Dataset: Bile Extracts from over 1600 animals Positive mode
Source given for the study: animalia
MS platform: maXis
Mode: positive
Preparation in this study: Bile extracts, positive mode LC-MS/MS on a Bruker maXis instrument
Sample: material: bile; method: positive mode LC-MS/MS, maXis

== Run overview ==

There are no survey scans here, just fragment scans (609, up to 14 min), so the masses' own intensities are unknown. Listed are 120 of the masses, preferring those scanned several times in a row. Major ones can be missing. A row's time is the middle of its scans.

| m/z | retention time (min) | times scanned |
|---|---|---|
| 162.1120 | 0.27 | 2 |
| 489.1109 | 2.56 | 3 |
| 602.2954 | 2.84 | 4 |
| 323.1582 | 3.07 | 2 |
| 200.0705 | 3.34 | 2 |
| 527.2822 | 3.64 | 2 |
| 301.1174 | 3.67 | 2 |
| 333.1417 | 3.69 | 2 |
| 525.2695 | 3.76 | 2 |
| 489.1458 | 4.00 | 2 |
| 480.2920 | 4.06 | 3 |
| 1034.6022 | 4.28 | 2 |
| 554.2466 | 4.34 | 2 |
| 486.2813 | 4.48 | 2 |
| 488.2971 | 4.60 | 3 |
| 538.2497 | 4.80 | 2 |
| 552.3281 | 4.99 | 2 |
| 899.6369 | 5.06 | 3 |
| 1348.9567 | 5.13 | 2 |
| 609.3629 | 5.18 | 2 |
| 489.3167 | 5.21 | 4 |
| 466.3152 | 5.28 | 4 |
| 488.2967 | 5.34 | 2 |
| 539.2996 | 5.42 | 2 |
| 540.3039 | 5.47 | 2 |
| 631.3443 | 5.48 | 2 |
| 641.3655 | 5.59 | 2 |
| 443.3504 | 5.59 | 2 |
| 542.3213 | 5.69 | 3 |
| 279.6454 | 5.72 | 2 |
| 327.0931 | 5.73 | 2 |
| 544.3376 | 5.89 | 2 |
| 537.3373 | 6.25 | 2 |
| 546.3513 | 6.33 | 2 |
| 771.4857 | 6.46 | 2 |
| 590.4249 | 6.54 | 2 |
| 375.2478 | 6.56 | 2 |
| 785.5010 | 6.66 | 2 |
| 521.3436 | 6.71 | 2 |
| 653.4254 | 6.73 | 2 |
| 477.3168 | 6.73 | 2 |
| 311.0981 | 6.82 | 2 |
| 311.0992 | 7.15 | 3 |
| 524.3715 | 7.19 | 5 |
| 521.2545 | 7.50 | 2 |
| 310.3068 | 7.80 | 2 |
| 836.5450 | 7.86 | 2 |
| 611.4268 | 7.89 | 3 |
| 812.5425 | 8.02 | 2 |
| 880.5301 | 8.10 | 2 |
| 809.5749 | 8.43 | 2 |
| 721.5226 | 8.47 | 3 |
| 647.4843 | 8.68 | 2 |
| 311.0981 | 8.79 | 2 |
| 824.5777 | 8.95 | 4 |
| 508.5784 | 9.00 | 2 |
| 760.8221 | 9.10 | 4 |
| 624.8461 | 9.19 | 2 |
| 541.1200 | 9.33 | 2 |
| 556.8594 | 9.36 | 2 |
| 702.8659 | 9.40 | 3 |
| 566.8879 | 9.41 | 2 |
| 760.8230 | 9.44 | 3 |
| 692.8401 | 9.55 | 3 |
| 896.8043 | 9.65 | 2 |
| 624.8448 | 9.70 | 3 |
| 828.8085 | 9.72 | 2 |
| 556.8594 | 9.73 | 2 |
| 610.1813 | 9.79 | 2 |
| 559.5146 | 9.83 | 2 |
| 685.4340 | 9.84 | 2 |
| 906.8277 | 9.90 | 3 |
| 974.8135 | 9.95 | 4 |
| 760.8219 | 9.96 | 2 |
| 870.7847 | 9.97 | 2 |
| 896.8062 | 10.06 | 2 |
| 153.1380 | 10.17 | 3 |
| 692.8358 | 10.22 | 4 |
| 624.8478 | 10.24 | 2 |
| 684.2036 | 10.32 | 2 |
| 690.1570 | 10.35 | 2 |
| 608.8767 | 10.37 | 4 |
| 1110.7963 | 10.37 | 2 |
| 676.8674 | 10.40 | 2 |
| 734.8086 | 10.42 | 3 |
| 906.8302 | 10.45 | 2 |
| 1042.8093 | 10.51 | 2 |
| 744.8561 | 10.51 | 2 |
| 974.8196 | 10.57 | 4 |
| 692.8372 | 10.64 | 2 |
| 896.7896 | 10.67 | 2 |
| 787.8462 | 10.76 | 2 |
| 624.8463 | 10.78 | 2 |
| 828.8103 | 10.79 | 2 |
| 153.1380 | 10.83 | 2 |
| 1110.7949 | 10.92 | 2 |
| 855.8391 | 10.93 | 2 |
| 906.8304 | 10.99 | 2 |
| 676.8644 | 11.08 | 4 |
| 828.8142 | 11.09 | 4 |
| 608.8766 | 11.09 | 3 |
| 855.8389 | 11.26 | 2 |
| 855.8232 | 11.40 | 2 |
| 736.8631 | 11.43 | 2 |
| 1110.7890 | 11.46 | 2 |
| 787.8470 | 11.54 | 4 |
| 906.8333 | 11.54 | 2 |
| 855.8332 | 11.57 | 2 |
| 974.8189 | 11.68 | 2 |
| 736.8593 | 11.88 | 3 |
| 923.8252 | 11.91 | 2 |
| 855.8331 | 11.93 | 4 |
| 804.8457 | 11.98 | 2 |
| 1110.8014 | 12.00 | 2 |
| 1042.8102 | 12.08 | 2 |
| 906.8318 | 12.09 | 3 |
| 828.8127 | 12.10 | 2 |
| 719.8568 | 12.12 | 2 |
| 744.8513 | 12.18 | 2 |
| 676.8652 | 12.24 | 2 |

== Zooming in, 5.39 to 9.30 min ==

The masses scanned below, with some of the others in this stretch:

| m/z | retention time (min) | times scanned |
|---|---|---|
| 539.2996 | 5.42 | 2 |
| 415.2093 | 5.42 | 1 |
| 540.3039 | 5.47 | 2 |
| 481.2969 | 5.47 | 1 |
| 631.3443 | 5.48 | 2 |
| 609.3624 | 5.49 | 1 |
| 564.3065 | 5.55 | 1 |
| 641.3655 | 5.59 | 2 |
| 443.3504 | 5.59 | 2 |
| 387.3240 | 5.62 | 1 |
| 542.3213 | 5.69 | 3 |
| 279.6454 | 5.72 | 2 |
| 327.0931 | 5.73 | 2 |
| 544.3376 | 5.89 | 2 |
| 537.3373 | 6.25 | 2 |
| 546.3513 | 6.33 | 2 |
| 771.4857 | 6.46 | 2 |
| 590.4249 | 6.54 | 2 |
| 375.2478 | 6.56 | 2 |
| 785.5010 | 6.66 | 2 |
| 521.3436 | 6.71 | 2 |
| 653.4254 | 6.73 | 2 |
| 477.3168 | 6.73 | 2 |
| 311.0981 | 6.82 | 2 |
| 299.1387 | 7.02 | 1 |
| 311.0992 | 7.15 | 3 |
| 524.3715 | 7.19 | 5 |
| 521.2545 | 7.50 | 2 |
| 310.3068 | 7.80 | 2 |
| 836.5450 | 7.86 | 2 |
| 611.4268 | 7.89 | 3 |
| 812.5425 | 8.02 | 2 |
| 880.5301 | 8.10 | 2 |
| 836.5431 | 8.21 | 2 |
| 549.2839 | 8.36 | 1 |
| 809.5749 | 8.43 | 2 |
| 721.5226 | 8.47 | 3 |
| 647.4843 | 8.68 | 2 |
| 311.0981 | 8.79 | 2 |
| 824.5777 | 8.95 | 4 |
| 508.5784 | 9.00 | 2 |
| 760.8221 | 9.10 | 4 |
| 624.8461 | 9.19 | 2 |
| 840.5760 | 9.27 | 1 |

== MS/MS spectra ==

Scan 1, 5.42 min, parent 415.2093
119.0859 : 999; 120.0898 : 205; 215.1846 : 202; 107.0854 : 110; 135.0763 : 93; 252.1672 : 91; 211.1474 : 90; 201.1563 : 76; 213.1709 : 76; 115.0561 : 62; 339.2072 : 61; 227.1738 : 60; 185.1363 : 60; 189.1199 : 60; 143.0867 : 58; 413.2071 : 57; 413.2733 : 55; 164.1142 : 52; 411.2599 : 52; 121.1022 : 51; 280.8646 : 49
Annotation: Tentative composition C24H31O6+.
Assigned peaks:
- 107.0854: C8H11+
- 119.0859: C9H11+
- 121.1022: C9H13+
- 211.1474: C16H19+
Chance of each structure for C24H30O6 [M+H]+:
- Dimethyldibenzylidene sorbitol, Cc1ccc(C2OC3COC(c4ccc(C)c(C)c4)OC3C(C(O)CO)O2)cc1C 0.13
- Austinoneol, C=C1C2(C)CC3=C(C)C4(C=CC(=O)OC4(C)C)CCC3(C)C1(C(=O)OC)C(=O)C2O 0.05
- CCc1ccc(C2OC3COC(c4ccc(CC)cc4)OC3C(C(O)CO)O2)cc1 0.05
- not listed 0.77

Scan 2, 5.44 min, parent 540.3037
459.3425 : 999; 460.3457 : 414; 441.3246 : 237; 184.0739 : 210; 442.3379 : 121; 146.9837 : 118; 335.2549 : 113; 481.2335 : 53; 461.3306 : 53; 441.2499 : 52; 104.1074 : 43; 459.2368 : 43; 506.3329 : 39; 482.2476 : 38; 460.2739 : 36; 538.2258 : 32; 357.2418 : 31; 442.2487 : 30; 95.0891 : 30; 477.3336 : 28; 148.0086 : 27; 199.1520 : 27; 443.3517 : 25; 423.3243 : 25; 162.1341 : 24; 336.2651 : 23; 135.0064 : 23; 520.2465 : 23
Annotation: Ion formula C26H48NNaO7P+; adduct and structure open. A better scan would help confirm this. Some main peaks are unassigned, so the spectrum may be mixed.

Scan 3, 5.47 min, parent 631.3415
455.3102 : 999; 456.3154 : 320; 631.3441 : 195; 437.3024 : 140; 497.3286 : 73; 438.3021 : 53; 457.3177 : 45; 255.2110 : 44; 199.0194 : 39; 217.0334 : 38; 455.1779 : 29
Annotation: Likely formula C33H52O10 ([M+Na]+, ion C33H52NaO10+). Likely class: Steroids and steroid derivatives.
Assigned peaks:
- 255.2110: C19H27+
- 455.3102: C27H44NaO4+
- 631.3441: precursor

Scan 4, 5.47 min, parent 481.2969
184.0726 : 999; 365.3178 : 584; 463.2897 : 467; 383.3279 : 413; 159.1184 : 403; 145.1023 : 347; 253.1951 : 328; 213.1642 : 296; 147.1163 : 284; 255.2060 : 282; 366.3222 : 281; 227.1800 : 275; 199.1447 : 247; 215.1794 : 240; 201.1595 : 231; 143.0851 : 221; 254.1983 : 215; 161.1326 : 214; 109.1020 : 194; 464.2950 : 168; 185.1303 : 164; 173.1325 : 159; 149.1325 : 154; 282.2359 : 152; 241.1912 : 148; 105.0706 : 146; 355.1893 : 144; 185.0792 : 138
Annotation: Losses from the precursor: H2O to 463.2897. Low-mass fragments fit 173.1325 C13H17+, 161.1326 C12H17+, 149.1325 C11H17+, 147.1163 C11H15+, 143.0851 C11H11+, 109.1020 C8H13+, 105.0706 C8H9+. No confident formula. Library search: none.

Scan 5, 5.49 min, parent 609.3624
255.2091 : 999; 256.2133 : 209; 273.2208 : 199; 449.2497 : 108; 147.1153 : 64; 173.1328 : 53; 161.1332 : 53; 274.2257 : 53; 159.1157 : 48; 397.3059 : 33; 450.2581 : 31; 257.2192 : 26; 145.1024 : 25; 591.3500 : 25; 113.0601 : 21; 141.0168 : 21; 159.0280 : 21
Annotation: Appears at about the same time as scan 3, and the two masses fit one molecule, C33H52O10, as [M+Na]+ there and [M+H]+ here. That would make the ion C33H53O10+.
Assigned peaks:
- 147.1153: C11H15+
- 159.1157: C12H15+
- 161.1332: C12H17+
- 173.1328: C13H17+
- 255.2091: C19H27+
- 273.2208: C19H29O+
- 449.2497: C25H37O7+

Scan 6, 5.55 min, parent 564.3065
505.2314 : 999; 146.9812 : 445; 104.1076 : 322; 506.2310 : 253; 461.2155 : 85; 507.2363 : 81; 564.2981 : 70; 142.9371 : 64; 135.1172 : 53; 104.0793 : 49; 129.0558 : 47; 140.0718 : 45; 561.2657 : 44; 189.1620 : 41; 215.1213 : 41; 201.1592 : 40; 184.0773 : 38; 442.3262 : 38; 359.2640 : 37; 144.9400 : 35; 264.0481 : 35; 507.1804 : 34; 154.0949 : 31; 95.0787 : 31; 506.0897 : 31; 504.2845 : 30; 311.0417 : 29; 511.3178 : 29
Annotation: A weak lead: LPC 20:5, C28H48NO7P, [M+Na]+.
Assigned peaks:
- 104.1076: C5H14NO+
- 135.1172: C10H15+
- 146.9812: C2H5NaO4P+
- 505.2314: C25H39NaO7P+ loss of C3H9N
- 506.2310: C24H38NNaO7P+ loss of C4H10

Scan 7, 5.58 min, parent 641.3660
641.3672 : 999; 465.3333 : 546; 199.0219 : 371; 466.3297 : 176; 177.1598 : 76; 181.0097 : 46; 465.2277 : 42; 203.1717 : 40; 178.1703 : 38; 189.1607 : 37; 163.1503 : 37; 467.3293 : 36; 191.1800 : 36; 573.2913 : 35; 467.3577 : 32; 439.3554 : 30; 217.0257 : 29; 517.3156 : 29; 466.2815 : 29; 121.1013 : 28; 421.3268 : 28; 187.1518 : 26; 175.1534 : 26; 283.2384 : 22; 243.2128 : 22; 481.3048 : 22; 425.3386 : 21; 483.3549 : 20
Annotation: Likely formula C35H54O9 ([M+Na]+, ion C35H54NaO9+).
Assigned peaks:
- 121.1013: C9H13+
- 181.0097: C6H6NaO5+
- 191.1800: C14H23+
- 421.3268: C24H46NaO4+
- 465.3333: C29H46NaO3+
- 466.3297: C27H46O6+•
Chance of each structure for C35H54O9 [M+Na]+:
- CC1(C)CCC2C(=O)CC3(C)C(=CCC4C5(C)CCC(OC6OC(C(=O)O)C(O)C(O)C6O)C(C)(CO)C5CCC43C)C2C1 0.20
- CC1(C)CCC2(O)C(=O)CC3(C)C(=CCC4C5(C)CCC(OC6OC(C(=O)O)C(O)C(O)C6O)C(C)(C)C5CCC43C)C2C1 0.14
- not listed 0.66

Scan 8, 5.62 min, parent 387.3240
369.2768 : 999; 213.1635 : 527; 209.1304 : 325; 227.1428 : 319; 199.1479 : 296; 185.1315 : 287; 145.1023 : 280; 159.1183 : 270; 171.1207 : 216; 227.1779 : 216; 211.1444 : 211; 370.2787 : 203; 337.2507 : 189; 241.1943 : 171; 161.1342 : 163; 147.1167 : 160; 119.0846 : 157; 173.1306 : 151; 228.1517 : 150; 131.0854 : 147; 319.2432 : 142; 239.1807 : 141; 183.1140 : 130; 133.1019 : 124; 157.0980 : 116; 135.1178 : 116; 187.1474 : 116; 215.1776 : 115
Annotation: Ion formula C26H43O2+; adduct and structure open. A better scan would help confirm this. Some main peaks are unassigned, so the spectrum may be mixed.

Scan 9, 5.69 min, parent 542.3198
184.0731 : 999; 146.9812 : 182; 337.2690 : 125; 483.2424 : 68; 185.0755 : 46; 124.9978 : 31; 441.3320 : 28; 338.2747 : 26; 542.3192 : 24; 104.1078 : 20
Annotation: Tentative composition C26H50NNaO7P+. Likely class: Glycerophospholipids.
Assigned peaks:
- 146.9812: C2H5NaO4P+
- 337.2690: C19H38NaO3+
- 542.3192: precursor

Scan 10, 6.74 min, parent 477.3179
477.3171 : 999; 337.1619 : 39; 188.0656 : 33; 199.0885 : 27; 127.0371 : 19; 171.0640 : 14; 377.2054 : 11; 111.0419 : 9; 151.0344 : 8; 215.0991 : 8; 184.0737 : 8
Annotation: Likely formula C26H46O6 ([M+Na]+, ion C26H46NaO6+).
Assigned peaks:
- 111.0419: C4H8NaO2+
- 127.0371: C4H8NaO3+
- 171.0640: C8H11O4+
- 337.1619: C16H26NaO6+
- 477.3171: precursor

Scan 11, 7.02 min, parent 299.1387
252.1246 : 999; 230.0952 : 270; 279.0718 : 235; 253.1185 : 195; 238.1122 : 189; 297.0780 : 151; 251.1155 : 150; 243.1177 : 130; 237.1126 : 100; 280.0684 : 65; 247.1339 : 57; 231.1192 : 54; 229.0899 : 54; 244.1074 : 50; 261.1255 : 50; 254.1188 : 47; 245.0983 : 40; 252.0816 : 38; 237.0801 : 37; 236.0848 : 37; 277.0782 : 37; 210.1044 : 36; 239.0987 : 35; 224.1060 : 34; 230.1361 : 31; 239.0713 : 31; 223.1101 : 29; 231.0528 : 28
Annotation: Tentative formulas, best first: C17H19N2O3+, score 0.54. The first would be C17H18N2O3 as [M+H]+. If C17H19N2O3+: assigned product ions: 254.1188 C16H16NO2+, 251.1155 C16H15N2O+. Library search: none.

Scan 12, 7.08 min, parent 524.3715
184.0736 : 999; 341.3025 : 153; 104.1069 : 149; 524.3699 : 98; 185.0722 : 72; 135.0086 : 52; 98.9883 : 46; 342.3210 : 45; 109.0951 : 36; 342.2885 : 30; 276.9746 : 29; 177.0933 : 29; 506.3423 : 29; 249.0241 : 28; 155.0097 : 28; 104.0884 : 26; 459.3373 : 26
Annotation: Lipid: LPC 18:0 (C26H54NO7P, [M+H]+).
Assigned peaks:
- 104.1069: C5H14NO+
- 184.0736: C5H15NO4P+
- 341.3025: C21H41O3+
- 524.3699: precursor

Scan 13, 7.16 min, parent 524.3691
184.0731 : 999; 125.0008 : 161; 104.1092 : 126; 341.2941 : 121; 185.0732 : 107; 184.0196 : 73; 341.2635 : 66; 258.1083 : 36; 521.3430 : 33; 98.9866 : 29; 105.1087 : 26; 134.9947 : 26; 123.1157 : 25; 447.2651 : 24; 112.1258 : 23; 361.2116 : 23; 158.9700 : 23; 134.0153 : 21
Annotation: Ion formula C26H55NO7P+; adduct and structure open. Likely class: Glycerophospholipids.
Assigned peaks:
- 125.0008: C2H6O4P+
- 184.0731: C5H15NO4P+

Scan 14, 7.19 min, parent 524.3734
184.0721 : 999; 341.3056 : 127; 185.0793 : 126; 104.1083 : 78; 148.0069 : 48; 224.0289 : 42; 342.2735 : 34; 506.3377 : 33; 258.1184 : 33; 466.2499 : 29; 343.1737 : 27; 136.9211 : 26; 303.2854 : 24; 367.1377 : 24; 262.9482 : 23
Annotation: Ion formula C26H55NO7P+; adduct and structure open. Likely class: Glycerophospholipids.
Assigned peaks:
- 184.0721: C5H15NO4P+
- 185.0793: C9H13O4+
- 341.3056: C21H41O3+

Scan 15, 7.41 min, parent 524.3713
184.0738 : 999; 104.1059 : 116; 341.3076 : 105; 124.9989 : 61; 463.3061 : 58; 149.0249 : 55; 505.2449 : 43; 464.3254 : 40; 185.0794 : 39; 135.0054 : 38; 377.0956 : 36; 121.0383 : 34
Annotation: Lipid: LPC 18:0 (C26H54NO7P, [M+H]+). The spectrum gives chain length, not branching or attachment site.
Assigned peaks:
- 104.1059: C5H14NO+
- 124.9989: C2H6O4P+
- 184.0738: C5H15NO4P+
- 341.3076: C24H39N+•

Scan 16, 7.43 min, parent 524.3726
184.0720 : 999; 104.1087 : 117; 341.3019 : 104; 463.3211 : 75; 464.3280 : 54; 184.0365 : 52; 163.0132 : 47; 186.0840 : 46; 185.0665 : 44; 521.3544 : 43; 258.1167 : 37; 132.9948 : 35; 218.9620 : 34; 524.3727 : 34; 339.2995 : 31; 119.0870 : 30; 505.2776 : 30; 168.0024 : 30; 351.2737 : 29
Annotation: Ion formula C26H55NO7P+; adduct and structure open. Likely class: Glycerophospholipids.
Assigned peaks:
- 184.0365: C4H11NO5P+
- 184.0720: C5H15NO4P+
- 341.3019: C21H41O3+
- 463.3211: C24H48O6P+ loss of C2H7NO
- 524.3727: precursor

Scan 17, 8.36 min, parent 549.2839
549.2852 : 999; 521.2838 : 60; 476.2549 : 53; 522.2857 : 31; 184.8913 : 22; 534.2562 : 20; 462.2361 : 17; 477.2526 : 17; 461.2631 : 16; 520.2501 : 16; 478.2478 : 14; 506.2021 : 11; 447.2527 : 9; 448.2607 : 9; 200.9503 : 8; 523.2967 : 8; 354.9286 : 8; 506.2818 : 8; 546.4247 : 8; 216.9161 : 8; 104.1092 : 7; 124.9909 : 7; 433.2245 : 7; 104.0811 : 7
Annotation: Losses from the precursor: HNCO to 506.2818. Low-mass fragments fit 104.0811 C3H10N3O+. No confident formula. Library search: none.

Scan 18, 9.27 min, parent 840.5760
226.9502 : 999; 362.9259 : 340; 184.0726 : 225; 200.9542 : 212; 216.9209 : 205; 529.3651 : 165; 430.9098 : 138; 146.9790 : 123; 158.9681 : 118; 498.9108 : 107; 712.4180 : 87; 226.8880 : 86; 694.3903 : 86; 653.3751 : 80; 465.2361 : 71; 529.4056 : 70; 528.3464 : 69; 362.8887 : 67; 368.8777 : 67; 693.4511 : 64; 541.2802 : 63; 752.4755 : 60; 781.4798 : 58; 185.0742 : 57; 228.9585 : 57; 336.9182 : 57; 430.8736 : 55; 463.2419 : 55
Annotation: Tentative composition C46H83NO10P+. A better scan would help confirm this. Some main peaks are unassigned, so the spectrum may be mixed.

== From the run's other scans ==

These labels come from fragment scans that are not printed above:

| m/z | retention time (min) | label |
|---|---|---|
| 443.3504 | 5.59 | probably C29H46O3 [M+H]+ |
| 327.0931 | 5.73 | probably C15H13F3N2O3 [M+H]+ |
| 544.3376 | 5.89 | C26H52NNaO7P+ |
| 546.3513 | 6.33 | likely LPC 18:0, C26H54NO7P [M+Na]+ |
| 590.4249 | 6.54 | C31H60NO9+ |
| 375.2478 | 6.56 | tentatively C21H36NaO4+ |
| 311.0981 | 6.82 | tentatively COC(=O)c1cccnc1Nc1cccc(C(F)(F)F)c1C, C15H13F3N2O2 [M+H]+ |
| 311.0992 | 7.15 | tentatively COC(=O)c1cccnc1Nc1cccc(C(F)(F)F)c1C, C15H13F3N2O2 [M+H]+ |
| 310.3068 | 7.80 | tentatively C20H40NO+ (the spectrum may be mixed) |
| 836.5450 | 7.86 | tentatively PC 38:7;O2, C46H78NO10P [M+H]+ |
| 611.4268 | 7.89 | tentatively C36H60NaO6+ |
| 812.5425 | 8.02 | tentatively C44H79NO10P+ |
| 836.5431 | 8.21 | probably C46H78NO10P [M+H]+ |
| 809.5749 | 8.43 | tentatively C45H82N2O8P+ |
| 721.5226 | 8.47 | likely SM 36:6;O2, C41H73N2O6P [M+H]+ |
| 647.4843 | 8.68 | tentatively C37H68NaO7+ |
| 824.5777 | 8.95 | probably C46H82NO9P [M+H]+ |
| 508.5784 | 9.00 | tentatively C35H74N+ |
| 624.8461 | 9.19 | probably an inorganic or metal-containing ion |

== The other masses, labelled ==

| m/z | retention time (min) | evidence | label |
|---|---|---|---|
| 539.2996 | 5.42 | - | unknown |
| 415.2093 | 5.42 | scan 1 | tentatively C24H31O6+ |
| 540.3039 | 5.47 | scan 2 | probably C26H48NNaO7P+ (the spectrum may be mixed) |
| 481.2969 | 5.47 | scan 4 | unknown |
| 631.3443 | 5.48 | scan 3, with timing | probably [M+Na]+ of the molecule that gives 609.3624 (C33H52O10) |
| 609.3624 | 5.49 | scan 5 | probably C33H52O10 [M+H]+ |
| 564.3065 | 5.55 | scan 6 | tentatively LPC 20:5, C28H48NO7P [M+Na]+ |
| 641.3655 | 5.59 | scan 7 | probably C35H54O9 [M+Na]+ |
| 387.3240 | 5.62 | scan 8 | probably C26H43O2+ (the spectrum may be mixed) |
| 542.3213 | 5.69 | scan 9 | tentatively C26H50NNaO7P+ |
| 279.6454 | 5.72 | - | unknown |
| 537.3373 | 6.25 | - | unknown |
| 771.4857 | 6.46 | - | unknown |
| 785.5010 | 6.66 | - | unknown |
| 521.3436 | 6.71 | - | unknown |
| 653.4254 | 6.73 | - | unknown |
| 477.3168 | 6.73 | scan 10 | probably C26H46O6 [M+Na]+ |
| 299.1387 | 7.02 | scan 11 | unknown |
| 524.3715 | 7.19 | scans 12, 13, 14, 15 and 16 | LPC 18:0, C26H54NO7P [M+H]+ |
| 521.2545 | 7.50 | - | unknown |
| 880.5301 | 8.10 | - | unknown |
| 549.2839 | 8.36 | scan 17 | unknown |
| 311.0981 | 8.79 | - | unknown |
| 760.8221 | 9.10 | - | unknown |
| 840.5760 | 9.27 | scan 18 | tentatively C46H83NO10P+ (the spectrum may be mixed) |

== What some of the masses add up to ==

- At 5.49 min, 2 masses probably come from one molecule, C33H52O10: 609.3624 [M+H]+ and 631.3443 [M+Na]+.